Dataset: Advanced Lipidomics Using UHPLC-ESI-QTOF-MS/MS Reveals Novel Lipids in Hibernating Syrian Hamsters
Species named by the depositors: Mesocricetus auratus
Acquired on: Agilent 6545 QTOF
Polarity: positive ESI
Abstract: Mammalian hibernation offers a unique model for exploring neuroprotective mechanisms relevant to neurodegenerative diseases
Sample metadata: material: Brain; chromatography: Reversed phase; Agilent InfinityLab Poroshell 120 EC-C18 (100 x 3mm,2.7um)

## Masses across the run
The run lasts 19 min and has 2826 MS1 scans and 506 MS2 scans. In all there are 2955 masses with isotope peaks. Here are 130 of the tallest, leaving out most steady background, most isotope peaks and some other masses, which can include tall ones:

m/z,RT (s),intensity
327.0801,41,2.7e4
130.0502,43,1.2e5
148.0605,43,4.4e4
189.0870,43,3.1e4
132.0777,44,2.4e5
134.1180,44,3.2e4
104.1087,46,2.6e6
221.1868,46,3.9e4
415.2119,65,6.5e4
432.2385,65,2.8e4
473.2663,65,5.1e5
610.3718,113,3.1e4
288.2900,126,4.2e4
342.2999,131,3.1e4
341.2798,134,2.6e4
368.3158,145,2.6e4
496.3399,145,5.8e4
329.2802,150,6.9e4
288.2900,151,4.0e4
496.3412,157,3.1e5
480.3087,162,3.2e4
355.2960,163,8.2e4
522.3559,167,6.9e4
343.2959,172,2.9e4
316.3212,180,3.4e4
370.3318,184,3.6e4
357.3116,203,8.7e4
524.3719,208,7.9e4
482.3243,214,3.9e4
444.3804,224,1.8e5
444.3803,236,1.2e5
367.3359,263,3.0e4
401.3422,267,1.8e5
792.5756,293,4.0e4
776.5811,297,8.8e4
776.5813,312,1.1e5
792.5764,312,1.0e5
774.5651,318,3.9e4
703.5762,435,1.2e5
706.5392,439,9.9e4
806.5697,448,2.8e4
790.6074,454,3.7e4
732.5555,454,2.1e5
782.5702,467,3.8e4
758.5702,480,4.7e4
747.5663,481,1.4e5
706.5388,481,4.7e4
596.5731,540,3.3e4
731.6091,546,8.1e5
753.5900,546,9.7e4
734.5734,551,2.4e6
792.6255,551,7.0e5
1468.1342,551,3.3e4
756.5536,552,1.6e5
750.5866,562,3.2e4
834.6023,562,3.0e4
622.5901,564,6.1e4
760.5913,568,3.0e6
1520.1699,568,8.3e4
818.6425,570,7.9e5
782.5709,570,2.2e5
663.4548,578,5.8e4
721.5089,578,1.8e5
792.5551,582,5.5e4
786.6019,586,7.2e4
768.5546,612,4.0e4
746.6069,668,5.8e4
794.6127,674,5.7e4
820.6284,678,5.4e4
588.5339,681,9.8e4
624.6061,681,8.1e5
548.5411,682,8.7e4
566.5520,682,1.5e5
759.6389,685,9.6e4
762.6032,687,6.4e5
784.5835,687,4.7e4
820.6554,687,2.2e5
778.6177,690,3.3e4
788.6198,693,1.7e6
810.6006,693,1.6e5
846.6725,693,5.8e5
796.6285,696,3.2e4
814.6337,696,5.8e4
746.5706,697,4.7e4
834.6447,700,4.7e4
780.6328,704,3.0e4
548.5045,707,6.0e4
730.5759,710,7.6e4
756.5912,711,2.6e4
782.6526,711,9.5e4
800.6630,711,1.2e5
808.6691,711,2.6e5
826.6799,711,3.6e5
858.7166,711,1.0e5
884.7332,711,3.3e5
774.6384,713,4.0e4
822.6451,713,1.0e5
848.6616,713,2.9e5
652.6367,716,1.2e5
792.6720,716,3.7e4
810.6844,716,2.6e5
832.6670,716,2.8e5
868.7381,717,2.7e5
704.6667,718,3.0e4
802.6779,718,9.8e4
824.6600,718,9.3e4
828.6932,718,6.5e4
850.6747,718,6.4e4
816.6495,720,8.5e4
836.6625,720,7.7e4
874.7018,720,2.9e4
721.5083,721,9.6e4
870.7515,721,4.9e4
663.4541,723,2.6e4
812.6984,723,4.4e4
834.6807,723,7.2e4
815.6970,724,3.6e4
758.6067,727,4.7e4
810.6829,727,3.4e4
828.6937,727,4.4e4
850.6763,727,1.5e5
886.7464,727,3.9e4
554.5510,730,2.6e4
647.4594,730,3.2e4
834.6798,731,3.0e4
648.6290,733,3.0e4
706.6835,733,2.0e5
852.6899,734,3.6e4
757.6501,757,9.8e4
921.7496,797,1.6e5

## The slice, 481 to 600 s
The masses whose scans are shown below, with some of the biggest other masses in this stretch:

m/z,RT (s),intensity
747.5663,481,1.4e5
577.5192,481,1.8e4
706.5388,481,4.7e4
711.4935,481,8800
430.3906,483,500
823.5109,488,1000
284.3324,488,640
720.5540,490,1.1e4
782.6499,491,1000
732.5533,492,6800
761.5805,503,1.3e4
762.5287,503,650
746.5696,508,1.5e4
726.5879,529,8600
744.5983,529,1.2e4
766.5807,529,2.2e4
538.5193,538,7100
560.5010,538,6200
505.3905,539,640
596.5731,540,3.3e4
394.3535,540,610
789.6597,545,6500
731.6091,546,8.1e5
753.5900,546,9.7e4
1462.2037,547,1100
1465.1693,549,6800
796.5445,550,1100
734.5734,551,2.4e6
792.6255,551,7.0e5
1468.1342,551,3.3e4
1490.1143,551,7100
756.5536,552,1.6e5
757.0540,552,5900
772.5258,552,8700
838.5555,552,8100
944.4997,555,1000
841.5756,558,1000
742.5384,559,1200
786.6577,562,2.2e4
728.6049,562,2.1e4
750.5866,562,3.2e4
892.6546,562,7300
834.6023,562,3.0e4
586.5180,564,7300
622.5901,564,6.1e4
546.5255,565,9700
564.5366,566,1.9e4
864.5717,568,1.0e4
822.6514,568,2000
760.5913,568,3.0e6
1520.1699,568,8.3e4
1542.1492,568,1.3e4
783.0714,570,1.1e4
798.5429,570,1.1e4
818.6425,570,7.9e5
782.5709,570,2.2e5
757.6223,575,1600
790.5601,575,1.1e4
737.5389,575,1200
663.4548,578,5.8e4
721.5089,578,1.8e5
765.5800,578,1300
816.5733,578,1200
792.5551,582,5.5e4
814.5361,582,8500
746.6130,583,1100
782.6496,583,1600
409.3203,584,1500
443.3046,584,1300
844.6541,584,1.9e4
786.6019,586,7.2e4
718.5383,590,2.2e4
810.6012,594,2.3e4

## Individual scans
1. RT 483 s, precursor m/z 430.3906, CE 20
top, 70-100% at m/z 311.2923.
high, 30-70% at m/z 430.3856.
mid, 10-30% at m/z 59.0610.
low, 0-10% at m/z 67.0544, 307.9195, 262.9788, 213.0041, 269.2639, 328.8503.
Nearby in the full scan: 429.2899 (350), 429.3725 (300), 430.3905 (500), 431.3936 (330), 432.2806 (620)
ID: Low-mass fragments fit 59.0610 C2H7N2+.

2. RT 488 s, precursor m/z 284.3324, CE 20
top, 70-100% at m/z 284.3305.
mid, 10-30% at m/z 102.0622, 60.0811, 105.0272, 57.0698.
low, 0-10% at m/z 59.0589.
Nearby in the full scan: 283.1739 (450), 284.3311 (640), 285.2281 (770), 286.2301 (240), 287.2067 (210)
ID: Low-mass fragments fit 60.0811 C3H10N+, 59.0589 C2H7N2+, 57.0698 C4H9+.

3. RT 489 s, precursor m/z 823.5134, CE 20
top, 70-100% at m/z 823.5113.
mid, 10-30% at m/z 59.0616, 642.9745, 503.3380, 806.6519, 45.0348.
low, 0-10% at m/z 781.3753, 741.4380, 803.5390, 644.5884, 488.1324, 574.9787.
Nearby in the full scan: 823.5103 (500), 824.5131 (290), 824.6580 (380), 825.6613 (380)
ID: Low-mass fragments fit 59.0616 C2H7N2+, 45.0348 C2H5O+.

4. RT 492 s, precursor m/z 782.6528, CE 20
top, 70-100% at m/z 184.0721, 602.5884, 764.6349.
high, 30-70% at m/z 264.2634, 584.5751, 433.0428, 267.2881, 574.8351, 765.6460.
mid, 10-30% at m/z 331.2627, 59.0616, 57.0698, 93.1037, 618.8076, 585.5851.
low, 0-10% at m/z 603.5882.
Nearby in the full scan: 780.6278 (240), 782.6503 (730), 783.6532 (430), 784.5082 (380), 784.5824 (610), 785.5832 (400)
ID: Mass differences fit H2O to 764.6349, C6H12O6 to 602.5884. Low-mass fragments fit 59.0616 C2H7N2+, 57.0698 C4H9+.

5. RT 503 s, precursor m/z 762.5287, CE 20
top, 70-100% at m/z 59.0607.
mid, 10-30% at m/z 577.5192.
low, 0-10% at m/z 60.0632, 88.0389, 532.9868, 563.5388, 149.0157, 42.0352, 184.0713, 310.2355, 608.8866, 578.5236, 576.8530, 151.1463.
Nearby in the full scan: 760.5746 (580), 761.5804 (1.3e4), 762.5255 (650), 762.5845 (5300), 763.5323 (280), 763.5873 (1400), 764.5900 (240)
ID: Best ion formula, uncertain: C40H77NO10P+. Some main peaks are unassigned, so the spectrum may be mixed. The spectrum may be mixed.

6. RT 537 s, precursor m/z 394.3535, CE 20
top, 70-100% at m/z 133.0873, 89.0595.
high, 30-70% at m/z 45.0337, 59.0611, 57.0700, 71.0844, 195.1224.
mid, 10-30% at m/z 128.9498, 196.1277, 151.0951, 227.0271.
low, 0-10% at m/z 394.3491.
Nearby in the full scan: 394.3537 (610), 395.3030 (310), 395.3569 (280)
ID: C21H48NO5+; most likely C21H44O5 as [M+NH4]+. No structure assigned. Confidence 0.90. Likely class: Organooxygen compounds. A better scan would help confirm this.
Assigned peaks: m/z 45.0337 C2H5O+; m/z 57.0700 C4H9+; m/z 71.0844 C5H11+; m/z 151.0951 C6H15O4+; m/z 195.1224 C8H19O5+ loss of C13H29N; m/z 394.3491 precursor
Structure candidates for C21H44O5 [M+NH4]+, most likely first: 2-[2-[2-(2-tridecoxyethoxy)ethoxy]ethoxy]ethanol, CCCCCCCCCCCCCOCCOCCOCCOCCO (25%); CCCCCCCCCCCC(C)OCCOCCOCCOCCO (in silico) (3%); something else (72%)

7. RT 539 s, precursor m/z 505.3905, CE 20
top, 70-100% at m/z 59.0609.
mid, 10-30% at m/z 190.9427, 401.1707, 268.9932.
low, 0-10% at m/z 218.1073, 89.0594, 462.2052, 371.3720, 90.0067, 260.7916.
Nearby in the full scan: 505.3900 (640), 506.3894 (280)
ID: Low-mass fragments fit 89.0594 C4H9O2+, 59.0609 C2H7N2+.

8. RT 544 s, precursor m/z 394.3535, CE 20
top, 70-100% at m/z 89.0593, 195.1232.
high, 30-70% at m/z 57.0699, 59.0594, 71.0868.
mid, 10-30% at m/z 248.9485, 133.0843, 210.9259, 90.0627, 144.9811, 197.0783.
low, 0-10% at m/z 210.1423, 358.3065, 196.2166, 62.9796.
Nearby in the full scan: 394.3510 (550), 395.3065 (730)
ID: C21H48NO5+; most likely C21H44O5 as [M+NH4]+. No structure assigned. Confidence 0.92. Likely class: Organooxygen compounds.
Assigned peaks: m/z 57.0699 C4H9+; m/z 71.0868 C5H11+; m/z 195.1232 C8H19O5+ loss of C13H29N
Structure candidates for C21H44O5 [M+NH4]+, most likely first: 2-[2-[2-(2-tridecoxyethoxy)ethoxy]ethoxy]ethanol, CCCCCCCCCCCCCOCCOCCOCCOCCO (15%); CCCCCCCCCCCC(C)OCCOCCOCCOCCO (in silico) (3%); something else (82%)

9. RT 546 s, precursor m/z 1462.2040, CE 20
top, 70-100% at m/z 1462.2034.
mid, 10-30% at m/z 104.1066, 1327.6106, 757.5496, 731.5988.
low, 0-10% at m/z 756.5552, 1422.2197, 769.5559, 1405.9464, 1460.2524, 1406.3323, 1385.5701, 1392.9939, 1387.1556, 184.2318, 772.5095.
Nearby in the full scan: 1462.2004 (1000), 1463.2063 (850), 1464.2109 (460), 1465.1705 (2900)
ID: Best ion formula, uncertain: C82H167N4O12P2+. This ion alone may not settle the call.

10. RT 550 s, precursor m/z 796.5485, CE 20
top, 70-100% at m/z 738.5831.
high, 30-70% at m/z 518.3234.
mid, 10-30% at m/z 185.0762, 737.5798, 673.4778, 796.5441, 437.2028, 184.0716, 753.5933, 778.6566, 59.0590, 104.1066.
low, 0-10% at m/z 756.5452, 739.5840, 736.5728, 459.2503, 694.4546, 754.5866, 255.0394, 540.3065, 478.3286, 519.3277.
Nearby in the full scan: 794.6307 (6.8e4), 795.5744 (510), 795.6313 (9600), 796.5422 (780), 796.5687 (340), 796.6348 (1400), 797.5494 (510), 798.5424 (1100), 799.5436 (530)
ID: Low-mass fragments fit 104.1066 C5H14NO+, 59.0590 C2H7N2+. The spectrum may be mixed.

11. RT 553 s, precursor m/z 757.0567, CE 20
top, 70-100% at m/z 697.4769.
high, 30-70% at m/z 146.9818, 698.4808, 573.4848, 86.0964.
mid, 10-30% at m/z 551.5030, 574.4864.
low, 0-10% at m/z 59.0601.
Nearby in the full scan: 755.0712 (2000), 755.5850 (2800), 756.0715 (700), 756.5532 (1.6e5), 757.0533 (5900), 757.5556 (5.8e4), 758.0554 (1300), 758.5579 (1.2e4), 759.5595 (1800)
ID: Low-mass fragments fit 86.0964 C5H12N+, 59.0601 C2H7N2+. Commonly read as 86.0964 (leucine or isoleucine immonium), though other structures fit. The spectrum may be mixed.

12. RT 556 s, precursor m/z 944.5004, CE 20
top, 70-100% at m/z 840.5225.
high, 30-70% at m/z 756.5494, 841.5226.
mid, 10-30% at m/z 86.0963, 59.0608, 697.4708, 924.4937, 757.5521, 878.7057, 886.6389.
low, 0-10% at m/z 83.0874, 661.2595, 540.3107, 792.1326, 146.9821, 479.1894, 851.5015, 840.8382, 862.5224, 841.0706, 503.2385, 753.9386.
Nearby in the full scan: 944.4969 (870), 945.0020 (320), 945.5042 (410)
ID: Mass differences fit HF to 924.4937. Low-mass fragments fit 86.0963 C5H12N+, 59.0608 C2H7N2+. Commonly read as 86.0963 (leucine or isoleucine immonium), though other structures fit.

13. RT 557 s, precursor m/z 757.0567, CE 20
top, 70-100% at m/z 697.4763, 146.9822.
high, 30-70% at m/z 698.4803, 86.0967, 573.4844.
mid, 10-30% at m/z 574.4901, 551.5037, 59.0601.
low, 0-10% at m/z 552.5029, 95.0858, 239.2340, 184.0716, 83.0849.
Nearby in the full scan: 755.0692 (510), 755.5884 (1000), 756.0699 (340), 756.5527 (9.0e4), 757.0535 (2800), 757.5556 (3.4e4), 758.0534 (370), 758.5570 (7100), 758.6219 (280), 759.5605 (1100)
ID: Low-mass fragments fit 86.0967 C5H12N+, 59.0601 C2H7N2+. The spectrum may be mixed.

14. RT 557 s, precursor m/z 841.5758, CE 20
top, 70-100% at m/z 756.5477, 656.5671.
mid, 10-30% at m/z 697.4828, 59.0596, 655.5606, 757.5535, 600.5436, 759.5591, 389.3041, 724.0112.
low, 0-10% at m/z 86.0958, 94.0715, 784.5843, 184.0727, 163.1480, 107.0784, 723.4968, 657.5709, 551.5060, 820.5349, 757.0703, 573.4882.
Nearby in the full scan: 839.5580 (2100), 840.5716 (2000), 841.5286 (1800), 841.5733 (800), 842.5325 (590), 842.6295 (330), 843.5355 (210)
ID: Low-mass fragments fit 86.0958 C5H12N+, 59.0596 C2H7N2+. The spectrum may be mixed.

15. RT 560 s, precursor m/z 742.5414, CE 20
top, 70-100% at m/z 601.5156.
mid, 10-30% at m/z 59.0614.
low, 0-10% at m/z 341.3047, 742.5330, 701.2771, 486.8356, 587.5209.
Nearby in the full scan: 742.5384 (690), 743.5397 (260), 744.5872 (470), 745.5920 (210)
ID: [M+H]+ of PE 36:3, C41H76NO8P (rule-based lipid annotation).
Assigned peaks: m/z 341.3047 C21H41O3+; m/z 601.5156 C39H69O4+ loss of C2H8NO4P; m/z 742.5330 precursor

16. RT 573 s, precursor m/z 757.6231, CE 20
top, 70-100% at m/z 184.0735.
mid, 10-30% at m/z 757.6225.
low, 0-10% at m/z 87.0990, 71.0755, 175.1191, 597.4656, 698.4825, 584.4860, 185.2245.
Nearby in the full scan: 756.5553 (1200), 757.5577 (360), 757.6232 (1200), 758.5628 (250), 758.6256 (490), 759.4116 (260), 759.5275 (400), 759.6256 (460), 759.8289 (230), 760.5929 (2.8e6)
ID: Level 3: SM 38:2;O2 | C43H85N2O6P | [M+H]+.

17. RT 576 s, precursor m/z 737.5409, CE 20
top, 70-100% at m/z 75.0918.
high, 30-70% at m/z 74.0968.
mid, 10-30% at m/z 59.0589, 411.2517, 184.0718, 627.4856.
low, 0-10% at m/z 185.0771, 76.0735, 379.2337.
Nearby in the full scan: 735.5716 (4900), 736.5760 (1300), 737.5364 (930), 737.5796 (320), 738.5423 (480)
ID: Low-mass fragments fit 75.0918 C3H11N2+, 74.0968 C4H12N+, 59.0589 C2H7N2+.

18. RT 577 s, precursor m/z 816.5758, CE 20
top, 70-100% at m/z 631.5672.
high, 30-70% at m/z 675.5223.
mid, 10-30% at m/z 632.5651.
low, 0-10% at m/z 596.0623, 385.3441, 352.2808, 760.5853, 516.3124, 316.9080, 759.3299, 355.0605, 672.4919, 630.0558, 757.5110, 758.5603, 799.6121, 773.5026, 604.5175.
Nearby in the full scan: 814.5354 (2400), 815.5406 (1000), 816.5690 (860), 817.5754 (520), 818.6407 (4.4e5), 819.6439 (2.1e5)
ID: phosphatidylserine; PS 38:2; C44H82NO10P; [M+H]+. Only the total of carbons and double bonds is known.
Assigned peaks: m/z 352.2808 C21H38NO3+; m/z 385.3441 C27H45O+; m/z 631.5672 C41H75O4+ loss of C3H8NO6P; m/z 675.5223 C41H71O7+

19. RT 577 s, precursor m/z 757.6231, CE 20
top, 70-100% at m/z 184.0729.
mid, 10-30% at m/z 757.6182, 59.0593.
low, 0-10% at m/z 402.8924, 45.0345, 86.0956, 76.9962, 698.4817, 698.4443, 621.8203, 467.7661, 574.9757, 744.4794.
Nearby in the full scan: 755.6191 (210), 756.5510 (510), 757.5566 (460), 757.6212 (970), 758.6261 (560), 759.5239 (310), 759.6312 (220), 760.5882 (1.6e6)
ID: Fragments are those of a sphingomyelin. Mass fits SM 38:2;O2, C43H85N2O6P, as [M+H]+.
Assigned peaks: m/z 45.0345 C2H5O+; m/z 59.0593 C2H7N2+; m/z 86.0956 C5H12N+; m/z 184.0729 C5H15NO4P+; m/z 757.6182 precursor

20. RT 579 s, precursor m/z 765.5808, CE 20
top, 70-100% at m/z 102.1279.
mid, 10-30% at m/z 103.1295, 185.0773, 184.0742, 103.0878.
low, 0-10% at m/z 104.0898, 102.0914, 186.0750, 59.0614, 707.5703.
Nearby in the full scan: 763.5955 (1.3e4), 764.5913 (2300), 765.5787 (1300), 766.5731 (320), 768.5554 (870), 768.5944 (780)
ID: Low-mass fragments fit 103.0878 C4H11N2O+, 102.1279 C6H16N+.

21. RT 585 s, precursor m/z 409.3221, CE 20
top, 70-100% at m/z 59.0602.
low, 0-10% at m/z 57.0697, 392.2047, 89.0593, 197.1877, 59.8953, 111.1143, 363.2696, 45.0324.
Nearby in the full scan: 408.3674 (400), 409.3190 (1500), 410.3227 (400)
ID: Tentative formulas, best first: C27H41N2O+, score 0.67. The first would be C27H40N2O as [M+H]+. Assuming C27H41N2O+: peaks explained: 197.1877 C13H25O+, 59.0602 C2H7N2+, 57.0697 C4H9+.

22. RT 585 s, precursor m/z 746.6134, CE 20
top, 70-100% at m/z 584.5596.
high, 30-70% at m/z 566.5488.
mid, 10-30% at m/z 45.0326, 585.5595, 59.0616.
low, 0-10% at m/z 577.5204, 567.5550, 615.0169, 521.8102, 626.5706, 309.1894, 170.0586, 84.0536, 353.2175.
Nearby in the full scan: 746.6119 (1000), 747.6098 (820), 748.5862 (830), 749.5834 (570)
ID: Tentative formulas, best first: C41H85N3O6P+, score 0.10. Mass differences fit C6H10O5 to 584.5596, C6H12O6 to 566.5488. Low-mass fragments fit 59.0616 C2H7N2+, 45.0326 C2H5O+.

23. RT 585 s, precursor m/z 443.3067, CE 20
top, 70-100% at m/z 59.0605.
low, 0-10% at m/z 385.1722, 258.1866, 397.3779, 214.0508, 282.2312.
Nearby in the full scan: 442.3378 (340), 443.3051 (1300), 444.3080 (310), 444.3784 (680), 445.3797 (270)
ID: Tentative formulas, best first: C30H39N2O+, score 0.37. Low-mass fragments fit 59.0605 C2H7N2+.

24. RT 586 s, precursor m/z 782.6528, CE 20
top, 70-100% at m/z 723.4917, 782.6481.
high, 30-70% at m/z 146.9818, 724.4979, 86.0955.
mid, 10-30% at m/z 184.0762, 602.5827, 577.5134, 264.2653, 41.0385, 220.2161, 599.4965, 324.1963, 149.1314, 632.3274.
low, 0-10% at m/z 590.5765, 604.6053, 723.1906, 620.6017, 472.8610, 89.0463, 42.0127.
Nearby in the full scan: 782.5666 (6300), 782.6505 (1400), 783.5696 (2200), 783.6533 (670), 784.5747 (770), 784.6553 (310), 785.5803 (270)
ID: Low-mass fragments fit 86.0955 C5H12N+, 41.0385 C3H5+. The spectrum may be mixed.

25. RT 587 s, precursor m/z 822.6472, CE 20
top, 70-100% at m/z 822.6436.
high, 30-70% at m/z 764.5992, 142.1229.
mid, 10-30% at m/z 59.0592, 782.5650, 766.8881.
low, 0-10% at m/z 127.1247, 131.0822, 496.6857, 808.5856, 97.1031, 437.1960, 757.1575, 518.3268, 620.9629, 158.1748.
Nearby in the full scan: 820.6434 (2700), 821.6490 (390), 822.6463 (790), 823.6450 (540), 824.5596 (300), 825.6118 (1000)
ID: Low-mass fragments fit 127.1247 C7H15N2+, 59.0592 C2H7N2+.

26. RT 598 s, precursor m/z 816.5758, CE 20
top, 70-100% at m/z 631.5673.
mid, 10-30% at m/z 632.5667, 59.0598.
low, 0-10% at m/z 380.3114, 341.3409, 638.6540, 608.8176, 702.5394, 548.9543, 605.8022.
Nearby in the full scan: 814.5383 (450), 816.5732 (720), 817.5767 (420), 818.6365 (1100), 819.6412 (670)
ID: Level 3: PS 38:2 | C44H82NO10P | [M+H]+.
Assigned peaks: m/z 631.5673 C41H75O4+ loss of C3H8NO6P

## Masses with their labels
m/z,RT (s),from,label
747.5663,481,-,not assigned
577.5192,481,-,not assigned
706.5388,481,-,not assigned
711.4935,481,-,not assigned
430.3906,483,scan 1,not assigned
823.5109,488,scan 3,not assigned
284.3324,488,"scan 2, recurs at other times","not assigned (perhaps background, or a peak's tail)"
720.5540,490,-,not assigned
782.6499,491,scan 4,not assigned
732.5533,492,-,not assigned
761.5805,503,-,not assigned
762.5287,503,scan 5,tentatively C40H77NO10P+ (the spectrum may be mixed)
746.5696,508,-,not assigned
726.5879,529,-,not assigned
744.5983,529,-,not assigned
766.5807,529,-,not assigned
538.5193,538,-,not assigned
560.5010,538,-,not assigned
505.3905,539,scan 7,not assigned
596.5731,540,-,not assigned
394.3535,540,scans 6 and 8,probably C21H44O5 [M+NH4]+
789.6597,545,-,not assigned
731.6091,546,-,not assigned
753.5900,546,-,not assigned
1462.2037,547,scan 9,tentatively C82H167N4O12P2+
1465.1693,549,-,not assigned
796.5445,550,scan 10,not assigned
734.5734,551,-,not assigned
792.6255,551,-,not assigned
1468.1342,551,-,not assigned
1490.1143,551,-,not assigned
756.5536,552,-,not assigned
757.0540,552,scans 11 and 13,not assigned
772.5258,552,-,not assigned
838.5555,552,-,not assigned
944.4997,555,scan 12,not assigned
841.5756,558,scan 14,not assigned
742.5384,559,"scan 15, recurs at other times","PE 36:3, C41H76NO8P [M+H]+ (perhaps background, or a peak's tail)"
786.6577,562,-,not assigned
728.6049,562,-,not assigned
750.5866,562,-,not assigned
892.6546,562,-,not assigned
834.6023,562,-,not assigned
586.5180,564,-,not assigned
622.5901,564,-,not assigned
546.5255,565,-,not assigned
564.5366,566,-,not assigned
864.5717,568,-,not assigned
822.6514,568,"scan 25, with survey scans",probably an isotope peak of 818.6425
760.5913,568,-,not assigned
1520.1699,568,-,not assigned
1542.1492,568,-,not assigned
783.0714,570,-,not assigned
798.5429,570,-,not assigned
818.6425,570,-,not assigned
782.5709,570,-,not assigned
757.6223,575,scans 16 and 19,"SM 38:2;O2, C43H85N2O6P [M+H]+"
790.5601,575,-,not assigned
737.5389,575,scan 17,not assigned
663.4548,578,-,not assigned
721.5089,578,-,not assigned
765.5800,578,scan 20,not assigned
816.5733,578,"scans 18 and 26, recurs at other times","PS 38:2, C44H82NO10P [M+H]+ (perhaps background, or a peak's tail)"
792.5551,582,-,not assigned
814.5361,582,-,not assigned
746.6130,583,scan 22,not assigned
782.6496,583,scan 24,not assigned
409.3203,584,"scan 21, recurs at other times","not assigned (perhaps background, or a peak's tail)"
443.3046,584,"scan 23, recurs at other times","not assigned (perhaps background, or a peak's tail)"
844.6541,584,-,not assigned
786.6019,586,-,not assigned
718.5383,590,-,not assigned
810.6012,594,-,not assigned